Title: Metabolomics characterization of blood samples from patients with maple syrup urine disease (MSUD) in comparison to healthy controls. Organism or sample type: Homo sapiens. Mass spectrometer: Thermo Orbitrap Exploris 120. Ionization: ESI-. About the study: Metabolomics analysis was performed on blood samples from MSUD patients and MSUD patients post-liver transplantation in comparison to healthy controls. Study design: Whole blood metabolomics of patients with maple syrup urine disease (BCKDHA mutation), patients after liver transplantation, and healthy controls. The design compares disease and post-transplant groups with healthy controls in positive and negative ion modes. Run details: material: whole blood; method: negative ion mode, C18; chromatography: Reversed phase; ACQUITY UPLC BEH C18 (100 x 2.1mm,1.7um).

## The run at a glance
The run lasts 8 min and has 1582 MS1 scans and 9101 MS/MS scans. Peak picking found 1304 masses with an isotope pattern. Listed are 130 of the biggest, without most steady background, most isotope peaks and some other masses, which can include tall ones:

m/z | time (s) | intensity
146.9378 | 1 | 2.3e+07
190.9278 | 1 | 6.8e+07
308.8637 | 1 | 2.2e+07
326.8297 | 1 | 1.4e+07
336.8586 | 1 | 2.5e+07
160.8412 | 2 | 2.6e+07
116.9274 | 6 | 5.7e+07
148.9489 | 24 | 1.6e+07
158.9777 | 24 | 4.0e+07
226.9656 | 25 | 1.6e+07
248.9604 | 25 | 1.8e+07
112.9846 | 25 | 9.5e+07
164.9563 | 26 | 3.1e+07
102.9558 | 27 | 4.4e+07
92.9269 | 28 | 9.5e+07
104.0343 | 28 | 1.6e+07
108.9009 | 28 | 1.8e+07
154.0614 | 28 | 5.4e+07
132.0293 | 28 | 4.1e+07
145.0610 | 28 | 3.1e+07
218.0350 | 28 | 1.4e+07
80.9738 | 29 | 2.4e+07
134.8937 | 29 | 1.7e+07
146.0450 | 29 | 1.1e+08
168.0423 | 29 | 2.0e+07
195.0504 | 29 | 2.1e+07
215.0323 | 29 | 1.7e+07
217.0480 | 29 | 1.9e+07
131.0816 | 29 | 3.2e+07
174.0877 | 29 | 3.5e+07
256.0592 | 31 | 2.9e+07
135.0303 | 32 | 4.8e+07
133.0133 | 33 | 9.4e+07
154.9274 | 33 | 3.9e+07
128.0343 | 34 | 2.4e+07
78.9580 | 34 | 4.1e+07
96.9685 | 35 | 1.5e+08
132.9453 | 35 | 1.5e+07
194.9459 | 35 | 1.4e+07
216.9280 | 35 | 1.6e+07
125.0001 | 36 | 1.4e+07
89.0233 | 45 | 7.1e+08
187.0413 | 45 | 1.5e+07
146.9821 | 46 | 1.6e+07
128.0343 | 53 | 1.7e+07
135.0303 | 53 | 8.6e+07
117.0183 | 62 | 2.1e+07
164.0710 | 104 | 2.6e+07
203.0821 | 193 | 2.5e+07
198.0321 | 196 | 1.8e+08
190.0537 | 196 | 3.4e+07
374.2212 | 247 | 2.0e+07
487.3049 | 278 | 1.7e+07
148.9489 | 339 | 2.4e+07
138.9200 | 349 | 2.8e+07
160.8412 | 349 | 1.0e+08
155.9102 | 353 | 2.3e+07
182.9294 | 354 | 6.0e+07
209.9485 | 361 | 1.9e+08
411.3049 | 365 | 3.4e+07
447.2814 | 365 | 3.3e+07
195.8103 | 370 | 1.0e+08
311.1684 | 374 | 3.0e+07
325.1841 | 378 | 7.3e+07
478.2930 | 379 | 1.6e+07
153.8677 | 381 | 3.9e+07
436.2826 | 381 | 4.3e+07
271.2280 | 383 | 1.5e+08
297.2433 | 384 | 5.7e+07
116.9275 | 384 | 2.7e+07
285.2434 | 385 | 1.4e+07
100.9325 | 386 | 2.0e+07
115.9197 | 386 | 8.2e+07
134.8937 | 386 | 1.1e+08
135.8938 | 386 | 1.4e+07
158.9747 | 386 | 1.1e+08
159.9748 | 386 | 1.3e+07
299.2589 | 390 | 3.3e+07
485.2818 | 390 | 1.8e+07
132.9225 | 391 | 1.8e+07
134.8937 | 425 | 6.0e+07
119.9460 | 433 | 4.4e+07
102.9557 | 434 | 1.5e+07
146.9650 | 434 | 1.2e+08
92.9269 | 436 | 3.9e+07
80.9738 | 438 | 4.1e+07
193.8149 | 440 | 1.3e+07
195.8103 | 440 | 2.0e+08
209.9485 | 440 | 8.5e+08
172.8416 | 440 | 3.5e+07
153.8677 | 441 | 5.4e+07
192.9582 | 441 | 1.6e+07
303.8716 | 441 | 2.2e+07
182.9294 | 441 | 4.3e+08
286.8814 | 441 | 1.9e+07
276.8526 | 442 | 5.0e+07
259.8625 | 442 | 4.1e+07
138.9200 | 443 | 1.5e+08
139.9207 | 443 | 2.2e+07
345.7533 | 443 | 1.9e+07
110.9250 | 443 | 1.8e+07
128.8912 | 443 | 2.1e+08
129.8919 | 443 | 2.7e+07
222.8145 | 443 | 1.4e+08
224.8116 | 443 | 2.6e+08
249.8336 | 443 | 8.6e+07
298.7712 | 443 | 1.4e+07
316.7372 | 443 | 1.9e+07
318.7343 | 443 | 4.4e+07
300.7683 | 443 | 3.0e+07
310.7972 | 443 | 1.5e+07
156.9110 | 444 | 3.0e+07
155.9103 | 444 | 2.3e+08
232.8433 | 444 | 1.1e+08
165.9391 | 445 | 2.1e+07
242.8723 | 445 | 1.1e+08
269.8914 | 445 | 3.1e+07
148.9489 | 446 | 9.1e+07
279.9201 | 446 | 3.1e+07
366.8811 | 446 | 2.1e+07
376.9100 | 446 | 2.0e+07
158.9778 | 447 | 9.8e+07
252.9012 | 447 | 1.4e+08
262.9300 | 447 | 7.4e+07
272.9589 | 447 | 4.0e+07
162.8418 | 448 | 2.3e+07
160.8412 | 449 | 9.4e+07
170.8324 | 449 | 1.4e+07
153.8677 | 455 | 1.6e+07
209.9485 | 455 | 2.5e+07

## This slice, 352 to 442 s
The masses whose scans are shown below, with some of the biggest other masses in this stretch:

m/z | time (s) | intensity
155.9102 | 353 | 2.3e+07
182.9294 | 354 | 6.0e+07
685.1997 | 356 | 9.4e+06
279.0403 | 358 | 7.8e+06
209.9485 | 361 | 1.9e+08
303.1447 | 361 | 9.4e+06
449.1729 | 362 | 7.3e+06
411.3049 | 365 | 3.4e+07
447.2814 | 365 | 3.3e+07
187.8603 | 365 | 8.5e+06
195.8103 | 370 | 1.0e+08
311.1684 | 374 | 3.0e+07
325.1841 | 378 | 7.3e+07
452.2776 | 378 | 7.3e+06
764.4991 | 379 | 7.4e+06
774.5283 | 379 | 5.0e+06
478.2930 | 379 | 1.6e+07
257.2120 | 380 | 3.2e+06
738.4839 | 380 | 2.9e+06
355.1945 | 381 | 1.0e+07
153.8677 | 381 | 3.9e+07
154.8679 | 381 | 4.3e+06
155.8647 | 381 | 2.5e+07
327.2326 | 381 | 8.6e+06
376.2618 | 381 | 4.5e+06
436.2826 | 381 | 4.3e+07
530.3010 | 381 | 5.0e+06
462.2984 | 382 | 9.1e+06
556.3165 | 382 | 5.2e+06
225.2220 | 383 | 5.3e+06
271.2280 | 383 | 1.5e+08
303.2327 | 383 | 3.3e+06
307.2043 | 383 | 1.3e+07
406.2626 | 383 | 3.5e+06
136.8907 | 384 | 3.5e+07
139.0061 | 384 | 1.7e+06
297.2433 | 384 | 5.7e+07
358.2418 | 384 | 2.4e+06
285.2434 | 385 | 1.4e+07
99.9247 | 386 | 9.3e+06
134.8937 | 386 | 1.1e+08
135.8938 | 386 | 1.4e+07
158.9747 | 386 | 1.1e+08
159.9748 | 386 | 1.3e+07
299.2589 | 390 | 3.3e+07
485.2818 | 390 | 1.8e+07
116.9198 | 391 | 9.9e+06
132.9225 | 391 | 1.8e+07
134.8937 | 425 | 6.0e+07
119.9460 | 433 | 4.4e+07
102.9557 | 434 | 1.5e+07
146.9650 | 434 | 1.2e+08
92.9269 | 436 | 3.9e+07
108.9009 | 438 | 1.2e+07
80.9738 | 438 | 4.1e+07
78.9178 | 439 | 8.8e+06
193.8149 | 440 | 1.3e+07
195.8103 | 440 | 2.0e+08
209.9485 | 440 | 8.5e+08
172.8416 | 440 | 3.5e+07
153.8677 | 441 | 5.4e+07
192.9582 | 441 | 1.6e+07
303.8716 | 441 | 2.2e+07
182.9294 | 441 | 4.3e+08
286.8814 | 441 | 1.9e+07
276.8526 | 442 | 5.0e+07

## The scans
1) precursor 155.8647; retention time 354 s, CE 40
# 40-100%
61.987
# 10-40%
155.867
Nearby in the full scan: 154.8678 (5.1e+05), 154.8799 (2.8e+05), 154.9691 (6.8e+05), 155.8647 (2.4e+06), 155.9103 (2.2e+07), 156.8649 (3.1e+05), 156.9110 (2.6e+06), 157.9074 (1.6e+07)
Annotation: Reads as inorganic or metal-containing ion. A better scan would help confirm this. Estimated probability 0.78. The spectrum may be mixed.

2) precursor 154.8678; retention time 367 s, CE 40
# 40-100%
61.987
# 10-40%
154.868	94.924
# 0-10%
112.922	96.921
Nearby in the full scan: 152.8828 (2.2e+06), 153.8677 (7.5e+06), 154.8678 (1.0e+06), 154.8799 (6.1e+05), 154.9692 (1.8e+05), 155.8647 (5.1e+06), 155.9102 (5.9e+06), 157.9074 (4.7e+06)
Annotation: Reads as inorganic or metal-containing ion. Estimated probability 0.80.

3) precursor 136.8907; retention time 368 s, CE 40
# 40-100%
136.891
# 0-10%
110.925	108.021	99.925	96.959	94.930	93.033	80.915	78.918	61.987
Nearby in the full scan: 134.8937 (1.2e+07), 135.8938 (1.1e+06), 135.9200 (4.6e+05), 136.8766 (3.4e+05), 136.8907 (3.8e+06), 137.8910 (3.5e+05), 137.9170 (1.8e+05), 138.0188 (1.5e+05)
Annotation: Reads as inorganic or metal-containing ion. Estimated probability 0.80.

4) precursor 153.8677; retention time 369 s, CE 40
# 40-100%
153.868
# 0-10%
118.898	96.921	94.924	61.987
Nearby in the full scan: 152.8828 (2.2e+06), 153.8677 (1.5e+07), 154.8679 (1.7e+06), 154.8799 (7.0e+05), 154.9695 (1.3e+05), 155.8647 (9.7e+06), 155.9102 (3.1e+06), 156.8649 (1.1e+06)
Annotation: Reads as inorganic or metal-containing ion. Estimated probability 0.80.

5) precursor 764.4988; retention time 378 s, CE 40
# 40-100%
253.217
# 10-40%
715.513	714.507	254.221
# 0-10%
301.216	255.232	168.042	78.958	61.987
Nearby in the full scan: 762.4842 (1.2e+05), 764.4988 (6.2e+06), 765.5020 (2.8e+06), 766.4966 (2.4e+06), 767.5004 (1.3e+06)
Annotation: Ion formula probably C40H76ClNO8P-.

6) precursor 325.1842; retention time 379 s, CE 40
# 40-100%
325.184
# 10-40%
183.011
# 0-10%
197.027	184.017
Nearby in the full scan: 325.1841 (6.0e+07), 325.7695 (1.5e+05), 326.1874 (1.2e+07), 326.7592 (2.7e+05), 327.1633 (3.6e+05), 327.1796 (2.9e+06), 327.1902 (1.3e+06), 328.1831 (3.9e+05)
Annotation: Ranked ion formulas (unconfirmed): C18H29O3S-, score 0.39. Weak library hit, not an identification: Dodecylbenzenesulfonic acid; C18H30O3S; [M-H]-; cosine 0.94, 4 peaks.

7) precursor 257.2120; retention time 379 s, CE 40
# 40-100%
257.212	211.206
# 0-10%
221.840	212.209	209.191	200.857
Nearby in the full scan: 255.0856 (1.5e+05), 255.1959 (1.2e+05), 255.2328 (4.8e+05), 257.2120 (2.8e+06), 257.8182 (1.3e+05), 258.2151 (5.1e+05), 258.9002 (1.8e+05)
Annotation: Losses from the precursor: CH2O2 to 211.206. Ranked ion formulas (unconfirmed): C15H29O3-, score 0.89.

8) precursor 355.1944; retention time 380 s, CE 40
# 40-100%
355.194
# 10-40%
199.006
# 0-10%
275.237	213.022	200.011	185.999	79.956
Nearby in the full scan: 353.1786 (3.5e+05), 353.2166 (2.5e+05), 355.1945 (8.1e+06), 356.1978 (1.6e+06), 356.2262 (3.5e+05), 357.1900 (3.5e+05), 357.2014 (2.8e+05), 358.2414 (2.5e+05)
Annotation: Ranked ion formulas (unconfirmed): C19H31O4S-, score 0.47.

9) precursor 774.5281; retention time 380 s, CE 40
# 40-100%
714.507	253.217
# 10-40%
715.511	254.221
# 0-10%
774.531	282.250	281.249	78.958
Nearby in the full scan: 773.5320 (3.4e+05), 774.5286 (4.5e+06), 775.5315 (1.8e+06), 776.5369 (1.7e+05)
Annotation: The fragments point to phosphatidylcholine: PC 16:1_16:1, C40H76NO8P, [M+HCOO]-. Double-bond positions are not determined.
Assigned peaks: 774.531 C41H77NO10P- (precursor); 78.958 O3P-

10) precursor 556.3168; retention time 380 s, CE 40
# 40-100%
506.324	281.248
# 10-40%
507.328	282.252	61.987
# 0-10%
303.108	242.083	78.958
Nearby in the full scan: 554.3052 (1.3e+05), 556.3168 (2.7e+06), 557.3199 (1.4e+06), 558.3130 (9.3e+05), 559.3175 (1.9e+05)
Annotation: Ion formula C26H52ClNO7P-; adduct and structure open.

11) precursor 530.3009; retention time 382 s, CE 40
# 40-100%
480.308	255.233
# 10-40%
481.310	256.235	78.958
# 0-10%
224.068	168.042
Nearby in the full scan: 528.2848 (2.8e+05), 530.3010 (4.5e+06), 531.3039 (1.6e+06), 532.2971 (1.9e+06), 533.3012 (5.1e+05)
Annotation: Ion formula C24H50ClNO7P-; adduct and structure open.

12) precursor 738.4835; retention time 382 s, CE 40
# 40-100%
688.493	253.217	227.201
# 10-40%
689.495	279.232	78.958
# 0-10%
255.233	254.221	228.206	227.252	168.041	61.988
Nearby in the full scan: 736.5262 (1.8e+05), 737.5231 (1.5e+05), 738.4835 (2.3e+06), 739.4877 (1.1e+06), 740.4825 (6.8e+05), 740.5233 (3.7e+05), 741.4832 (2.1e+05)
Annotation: Ion formula probably C38H74ClNO8P-.

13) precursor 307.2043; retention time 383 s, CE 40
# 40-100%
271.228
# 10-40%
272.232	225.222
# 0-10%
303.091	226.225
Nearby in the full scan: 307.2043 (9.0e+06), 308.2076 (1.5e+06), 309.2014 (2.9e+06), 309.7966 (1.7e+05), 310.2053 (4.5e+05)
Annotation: Ion formula C16H32ClO3-; adduct and structure open. This ion alone may not settle the call.

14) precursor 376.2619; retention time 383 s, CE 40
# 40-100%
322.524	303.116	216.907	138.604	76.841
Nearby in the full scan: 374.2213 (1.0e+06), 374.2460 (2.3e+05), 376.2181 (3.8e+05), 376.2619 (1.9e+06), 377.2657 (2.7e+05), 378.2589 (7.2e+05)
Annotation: Ion formula C19H39NO4P-; adduct and structure open. This ion alone may not settle the call. Some main peaks are unassigned, so the spectrum may be mixed.

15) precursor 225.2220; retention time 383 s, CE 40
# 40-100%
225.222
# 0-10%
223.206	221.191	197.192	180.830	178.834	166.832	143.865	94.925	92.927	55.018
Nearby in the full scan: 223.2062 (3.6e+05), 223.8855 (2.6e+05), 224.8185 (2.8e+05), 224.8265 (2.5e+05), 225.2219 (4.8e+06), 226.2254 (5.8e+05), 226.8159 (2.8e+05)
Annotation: C15H29O-; most likely C15H30O as [M-H]-. No structure assigned.

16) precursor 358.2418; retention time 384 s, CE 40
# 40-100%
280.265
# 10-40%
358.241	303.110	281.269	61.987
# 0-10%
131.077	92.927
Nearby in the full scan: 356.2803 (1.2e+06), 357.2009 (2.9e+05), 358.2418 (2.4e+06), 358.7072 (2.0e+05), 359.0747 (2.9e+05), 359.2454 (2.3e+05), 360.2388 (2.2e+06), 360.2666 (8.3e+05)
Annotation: Ion formula probably C19H36NO3S-.

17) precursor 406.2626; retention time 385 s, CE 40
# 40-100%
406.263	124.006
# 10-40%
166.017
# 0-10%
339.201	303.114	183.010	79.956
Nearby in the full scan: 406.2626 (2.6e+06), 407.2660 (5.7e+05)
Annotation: Ranked ion formulas (unconfirmed): C20H40NO5S-, score 0.52; C22H37N3O2P-, score 0.13. Top candidate: [M-H]- of C20H41NO5S. Under C20H40NO5S-: assigned ions: 166.017 C4H8NO4S-, 124.006 C2H6NO3S-.

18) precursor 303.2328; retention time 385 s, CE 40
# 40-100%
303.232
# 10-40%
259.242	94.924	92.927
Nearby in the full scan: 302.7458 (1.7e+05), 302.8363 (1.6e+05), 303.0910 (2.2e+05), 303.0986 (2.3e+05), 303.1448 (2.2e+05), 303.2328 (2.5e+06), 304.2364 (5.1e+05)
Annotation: Ion formula C20H31O2-; adduct and structure open.

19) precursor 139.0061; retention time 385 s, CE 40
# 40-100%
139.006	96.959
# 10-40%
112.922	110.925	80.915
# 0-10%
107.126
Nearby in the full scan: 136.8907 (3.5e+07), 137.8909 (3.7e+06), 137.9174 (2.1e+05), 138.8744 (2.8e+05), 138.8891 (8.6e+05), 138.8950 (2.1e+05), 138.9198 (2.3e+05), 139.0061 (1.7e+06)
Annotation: C3H7O4S-; most likely C3H8O4S as [M-H]-. No structure assigned. Estimated probability 0.72.
Possible structures for C3H8O4S [M-H]- (probability): 10% propyl hydrogen sulfate, CCCOS(=O)(=O)O; 8% propan-2-yl hydrogen sulfate, CC(C)OS(=O)(=O)O; 82% none of these
Assigned peaks: 139.006 C3H7O4S- (precursor); 96.959 HO4S- (C3H6 lost)

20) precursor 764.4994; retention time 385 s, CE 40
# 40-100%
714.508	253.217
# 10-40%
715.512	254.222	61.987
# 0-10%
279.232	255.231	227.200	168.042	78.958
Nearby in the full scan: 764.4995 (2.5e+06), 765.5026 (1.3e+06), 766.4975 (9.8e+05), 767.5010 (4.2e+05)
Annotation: Elutes with scan 9, and the two masses fit one molecule, C40H76NO8P, as [M+HCOO]- there and [M+Cl]- here. So this ion is probably C40H76ClNO8P-.

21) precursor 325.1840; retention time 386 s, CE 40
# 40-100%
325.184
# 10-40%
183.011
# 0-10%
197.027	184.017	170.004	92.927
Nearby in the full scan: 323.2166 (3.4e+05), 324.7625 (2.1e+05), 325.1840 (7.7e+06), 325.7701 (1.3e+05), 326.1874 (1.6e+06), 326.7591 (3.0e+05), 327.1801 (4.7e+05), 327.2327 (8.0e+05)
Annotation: Ranked ion formulas (unconfirmed): C18H29O3S-, score 0.51. Top candidate: [M-H]- of C18H30O3S. Under C18H29O3S-: fragment formulas: 197.027 C9H9O3S-, 183.011 C8H7O3S-. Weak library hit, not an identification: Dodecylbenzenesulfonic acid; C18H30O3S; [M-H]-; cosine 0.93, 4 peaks.

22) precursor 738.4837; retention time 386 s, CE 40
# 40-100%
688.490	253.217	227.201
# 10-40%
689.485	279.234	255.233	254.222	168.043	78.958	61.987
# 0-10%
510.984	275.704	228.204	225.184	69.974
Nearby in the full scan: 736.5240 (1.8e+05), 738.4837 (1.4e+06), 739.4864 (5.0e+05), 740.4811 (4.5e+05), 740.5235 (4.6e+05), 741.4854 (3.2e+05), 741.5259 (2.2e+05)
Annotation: Ion formula probably C38H74ClNO8P-.

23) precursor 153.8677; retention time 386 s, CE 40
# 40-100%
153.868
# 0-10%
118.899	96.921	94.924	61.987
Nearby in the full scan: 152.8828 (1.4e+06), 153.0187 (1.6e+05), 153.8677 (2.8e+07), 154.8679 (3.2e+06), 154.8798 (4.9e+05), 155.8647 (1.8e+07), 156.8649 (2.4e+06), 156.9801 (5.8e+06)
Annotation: Reads as inorganic or metal-containing ion. Estimated probability 0.80.

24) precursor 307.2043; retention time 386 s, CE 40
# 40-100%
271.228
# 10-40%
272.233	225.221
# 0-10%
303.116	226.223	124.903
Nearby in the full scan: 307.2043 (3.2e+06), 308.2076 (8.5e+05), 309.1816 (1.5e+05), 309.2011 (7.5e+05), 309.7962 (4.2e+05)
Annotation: Ion formula C16H32ClO3-; adduct and structure open. This ion alone may not settle the call.

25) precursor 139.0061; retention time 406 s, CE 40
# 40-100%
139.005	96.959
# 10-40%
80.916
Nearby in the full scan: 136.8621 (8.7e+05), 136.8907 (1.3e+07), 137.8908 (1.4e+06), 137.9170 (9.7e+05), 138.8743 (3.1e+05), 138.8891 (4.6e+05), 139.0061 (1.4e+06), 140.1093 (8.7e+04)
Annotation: C3H7O4S-; most likely C3H8O4S as [M-H]-. No structure assigned. Estimated probability 0.74.
Possible structures for C3H8O4S [M-H]- (probability): 10% propyl hydrogen sulfate, CCCOS(=O)(=O)O; 8% propan-2-yl hydrogen sulfate, CC(C)OS(=O)(=O)O; 82% none of these
Assigned peaks: 139.005 C3H7O4S- (precursor); 96.959 HO4S- (C3H6 lost)

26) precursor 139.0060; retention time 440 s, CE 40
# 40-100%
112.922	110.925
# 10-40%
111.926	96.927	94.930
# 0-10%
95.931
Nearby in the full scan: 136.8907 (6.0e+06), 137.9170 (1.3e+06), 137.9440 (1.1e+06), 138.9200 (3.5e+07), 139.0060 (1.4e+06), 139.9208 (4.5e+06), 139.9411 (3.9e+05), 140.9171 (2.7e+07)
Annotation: Reads as inorganic or metal-containing ion. Estimated probability 0.80. The spectrum may be mixed.

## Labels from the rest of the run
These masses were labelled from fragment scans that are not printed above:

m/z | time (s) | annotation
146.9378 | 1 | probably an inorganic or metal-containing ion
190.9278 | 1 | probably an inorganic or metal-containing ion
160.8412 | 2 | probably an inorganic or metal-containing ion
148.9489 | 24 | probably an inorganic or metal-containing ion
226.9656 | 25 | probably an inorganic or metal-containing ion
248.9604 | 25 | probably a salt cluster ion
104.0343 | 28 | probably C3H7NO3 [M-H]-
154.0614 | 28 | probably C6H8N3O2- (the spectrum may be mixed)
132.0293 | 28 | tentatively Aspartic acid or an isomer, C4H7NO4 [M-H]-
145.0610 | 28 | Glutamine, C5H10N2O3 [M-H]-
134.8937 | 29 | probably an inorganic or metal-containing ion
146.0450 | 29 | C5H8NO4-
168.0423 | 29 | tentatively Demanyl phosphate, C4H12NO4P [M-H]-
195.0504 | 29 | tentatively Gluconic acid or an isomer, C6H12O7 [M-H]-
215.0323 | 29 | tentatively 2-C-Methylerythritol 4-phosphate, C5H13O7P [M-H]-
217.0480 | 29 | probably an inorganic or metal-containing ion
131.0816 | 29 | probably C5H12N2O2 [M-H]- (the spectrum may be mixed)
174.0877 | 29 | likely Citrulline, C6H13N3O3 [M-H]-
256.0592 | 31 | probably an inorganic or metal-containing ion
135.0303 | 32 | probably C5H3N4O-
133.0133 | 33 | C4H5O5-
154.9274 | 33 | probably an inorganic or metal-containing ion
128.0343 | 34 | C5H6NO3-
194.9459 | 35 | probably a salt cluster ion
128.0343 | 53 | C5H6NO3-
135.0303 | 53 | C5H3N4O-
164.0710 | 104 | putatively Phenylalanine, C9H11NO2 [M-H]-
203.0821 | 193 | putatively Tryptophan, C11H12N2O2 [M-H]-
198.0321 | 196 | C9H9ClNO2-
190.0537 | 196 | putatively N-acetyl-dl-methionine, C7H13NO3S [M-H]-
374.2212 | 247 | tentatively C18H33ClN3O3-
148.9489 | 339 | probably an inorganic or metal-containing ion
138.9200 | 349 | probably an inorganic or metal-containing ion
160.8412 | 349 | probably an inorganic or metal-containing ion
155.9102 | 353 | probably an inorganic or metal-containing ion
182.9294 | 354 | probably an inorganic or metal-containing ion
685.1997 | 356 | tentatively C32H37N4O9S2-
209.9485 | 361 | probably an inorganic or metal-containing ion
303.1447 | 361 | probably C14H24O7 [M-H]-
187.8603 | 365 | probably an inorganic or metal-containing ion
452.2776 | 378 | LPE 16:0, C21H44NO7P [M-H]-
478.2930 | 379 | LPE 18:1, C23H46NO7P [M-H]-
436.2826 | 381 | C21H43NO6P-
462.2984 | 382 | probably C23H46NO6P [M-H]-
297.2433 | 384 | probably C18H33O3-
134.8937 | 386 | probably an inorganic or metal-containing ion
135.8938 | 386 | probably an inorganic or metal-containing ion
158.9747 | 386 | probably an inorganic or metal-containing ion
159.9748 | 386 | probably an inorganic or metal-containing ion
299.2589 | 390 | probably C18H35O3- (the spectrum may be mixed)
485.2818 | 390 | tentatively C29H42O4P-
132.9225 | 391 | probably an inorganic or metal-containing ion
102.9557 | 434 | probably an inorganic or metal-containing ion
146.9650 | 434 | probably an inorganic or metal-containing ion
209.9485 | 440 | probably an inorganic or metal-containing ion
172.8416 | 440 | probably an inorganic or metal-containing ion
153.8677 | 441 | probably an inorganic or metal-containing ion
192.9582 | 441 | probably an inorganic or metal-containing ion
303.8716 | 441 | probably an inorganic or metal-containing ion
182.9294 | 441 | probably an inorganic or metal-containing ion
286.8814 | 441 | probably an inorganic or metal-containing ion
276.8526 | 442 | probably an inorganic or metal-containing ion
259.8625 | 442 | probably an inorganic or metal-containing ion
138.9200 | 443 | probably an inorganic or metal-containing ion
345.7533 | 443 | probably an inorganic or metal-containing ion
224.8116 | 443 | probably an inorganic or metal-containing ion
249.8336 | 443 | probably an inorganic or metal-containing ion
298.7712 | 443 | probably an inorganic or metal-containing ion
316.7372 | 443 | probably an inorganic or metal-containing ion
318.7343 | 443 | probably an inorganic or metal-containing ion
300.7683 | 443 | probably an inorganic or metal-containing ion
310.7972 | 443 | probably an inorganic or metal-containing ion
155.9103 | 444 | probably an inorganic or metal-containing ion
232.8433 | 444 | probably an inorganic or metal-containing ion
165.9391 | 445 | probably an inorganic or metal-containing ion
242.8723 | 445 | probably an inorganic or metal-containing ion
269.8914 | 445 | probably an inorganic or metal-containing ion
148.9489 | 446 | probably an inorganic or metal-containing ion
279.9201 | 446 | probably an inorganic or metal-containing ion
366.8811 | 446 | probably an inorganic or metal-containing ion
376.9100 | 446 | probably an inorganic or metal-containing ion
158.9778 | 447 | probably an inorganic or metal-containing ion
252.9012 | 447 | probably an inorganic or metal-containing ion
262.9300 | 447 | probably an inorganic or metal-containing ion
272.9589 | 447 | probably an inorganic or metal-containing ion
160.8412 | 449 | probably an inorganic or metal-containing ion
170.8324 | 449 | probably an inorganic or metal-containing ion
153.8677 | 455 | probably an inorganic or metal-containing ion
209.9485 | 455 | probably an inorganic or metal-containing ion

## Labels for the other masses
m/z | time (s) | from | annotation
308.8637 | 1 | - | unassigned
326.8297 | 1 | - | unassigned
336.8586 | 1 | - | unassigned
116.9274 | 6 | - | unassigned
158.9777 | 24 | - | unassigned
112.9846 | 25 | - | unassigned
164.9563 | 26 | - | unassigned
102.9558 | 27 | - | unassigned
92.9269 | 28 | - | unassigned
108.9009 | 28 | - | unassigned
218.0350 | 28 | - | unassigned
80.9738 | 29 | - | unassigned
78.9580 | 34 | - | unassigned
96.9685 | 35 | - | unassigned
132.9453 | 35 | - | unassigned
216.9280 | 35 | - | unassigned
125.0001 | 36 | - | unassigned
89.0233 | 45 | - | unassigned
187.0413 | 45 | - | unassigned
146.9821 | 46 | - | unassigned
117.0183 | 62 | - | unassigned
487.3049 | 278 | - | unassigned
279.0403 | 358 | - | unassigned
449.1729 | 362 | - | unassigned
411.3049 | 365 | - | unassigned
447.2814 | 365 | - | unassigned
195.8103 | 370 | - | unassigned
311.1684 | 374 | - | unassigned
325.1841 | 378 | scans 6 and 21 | unassigned
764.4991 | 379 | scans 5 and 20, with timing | probably [M+Cl]- of the molecule that gives 774.5283 (PC 16:1_16:1)
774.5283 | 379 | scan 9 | PC 16:1_16:1, C40H76NO8P [M+HCOO]-
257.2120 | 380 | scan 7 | unassigned
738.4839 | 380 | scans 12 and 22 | tentatively C38H74ClNO8P-
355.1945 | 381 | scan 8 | unassigned
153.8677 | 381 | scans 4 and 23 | probably an inorganic or metal-containing ion
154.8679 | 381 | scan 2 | probably an inorganic or metal-containing ion
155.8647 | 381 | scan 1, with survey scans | probably an isotope peak of 153.8677
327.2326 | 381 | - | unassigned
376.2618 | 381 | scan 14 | probably C19H39NO4P- (the spectrum may be mixed)
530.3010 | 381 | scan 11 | probably C24H50ClNO7P-
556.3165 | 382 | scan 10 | probably C26H52ClNO7P-
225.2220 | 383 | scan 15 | probably C15H30O [M-H]-
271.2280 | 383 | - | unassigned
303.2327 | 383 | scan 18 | probably C20H31O2-
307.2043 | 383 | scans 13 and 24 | probably C16H32ClO3-
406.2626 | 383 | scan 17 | unassigned
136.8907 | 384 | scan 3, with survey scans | probably an isotope peak of 134.8937
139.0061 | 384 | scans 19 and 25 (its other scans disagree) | probably C3H8O4S [M-H]-
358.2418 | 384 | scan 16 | tentatively C19H36NO3S-
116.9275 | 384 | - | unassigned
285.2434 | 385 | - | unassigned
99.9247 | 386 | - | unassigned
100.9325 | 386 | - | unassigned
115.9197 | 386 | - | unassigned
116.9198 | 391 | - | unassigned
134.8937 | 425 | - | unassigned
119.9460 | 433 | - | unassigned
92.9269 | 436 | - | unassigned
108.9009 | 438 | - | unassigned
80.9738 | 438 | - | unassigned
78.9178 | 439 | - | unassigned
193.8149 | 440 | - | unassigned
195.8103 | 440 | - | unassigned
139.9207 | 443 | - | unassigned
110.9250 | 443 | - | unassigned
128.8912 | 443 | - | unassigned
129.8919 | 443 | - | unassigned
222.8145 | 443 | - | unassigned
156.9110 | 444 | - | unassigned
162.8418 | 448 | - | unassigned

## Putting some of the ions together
- At 379 s, 2 masses probably come from one molecule, PC 16:1_16:1 (C40H76NO8P): 774.5283 [M+HCOO]- and 764.4991 [M+Cl]-.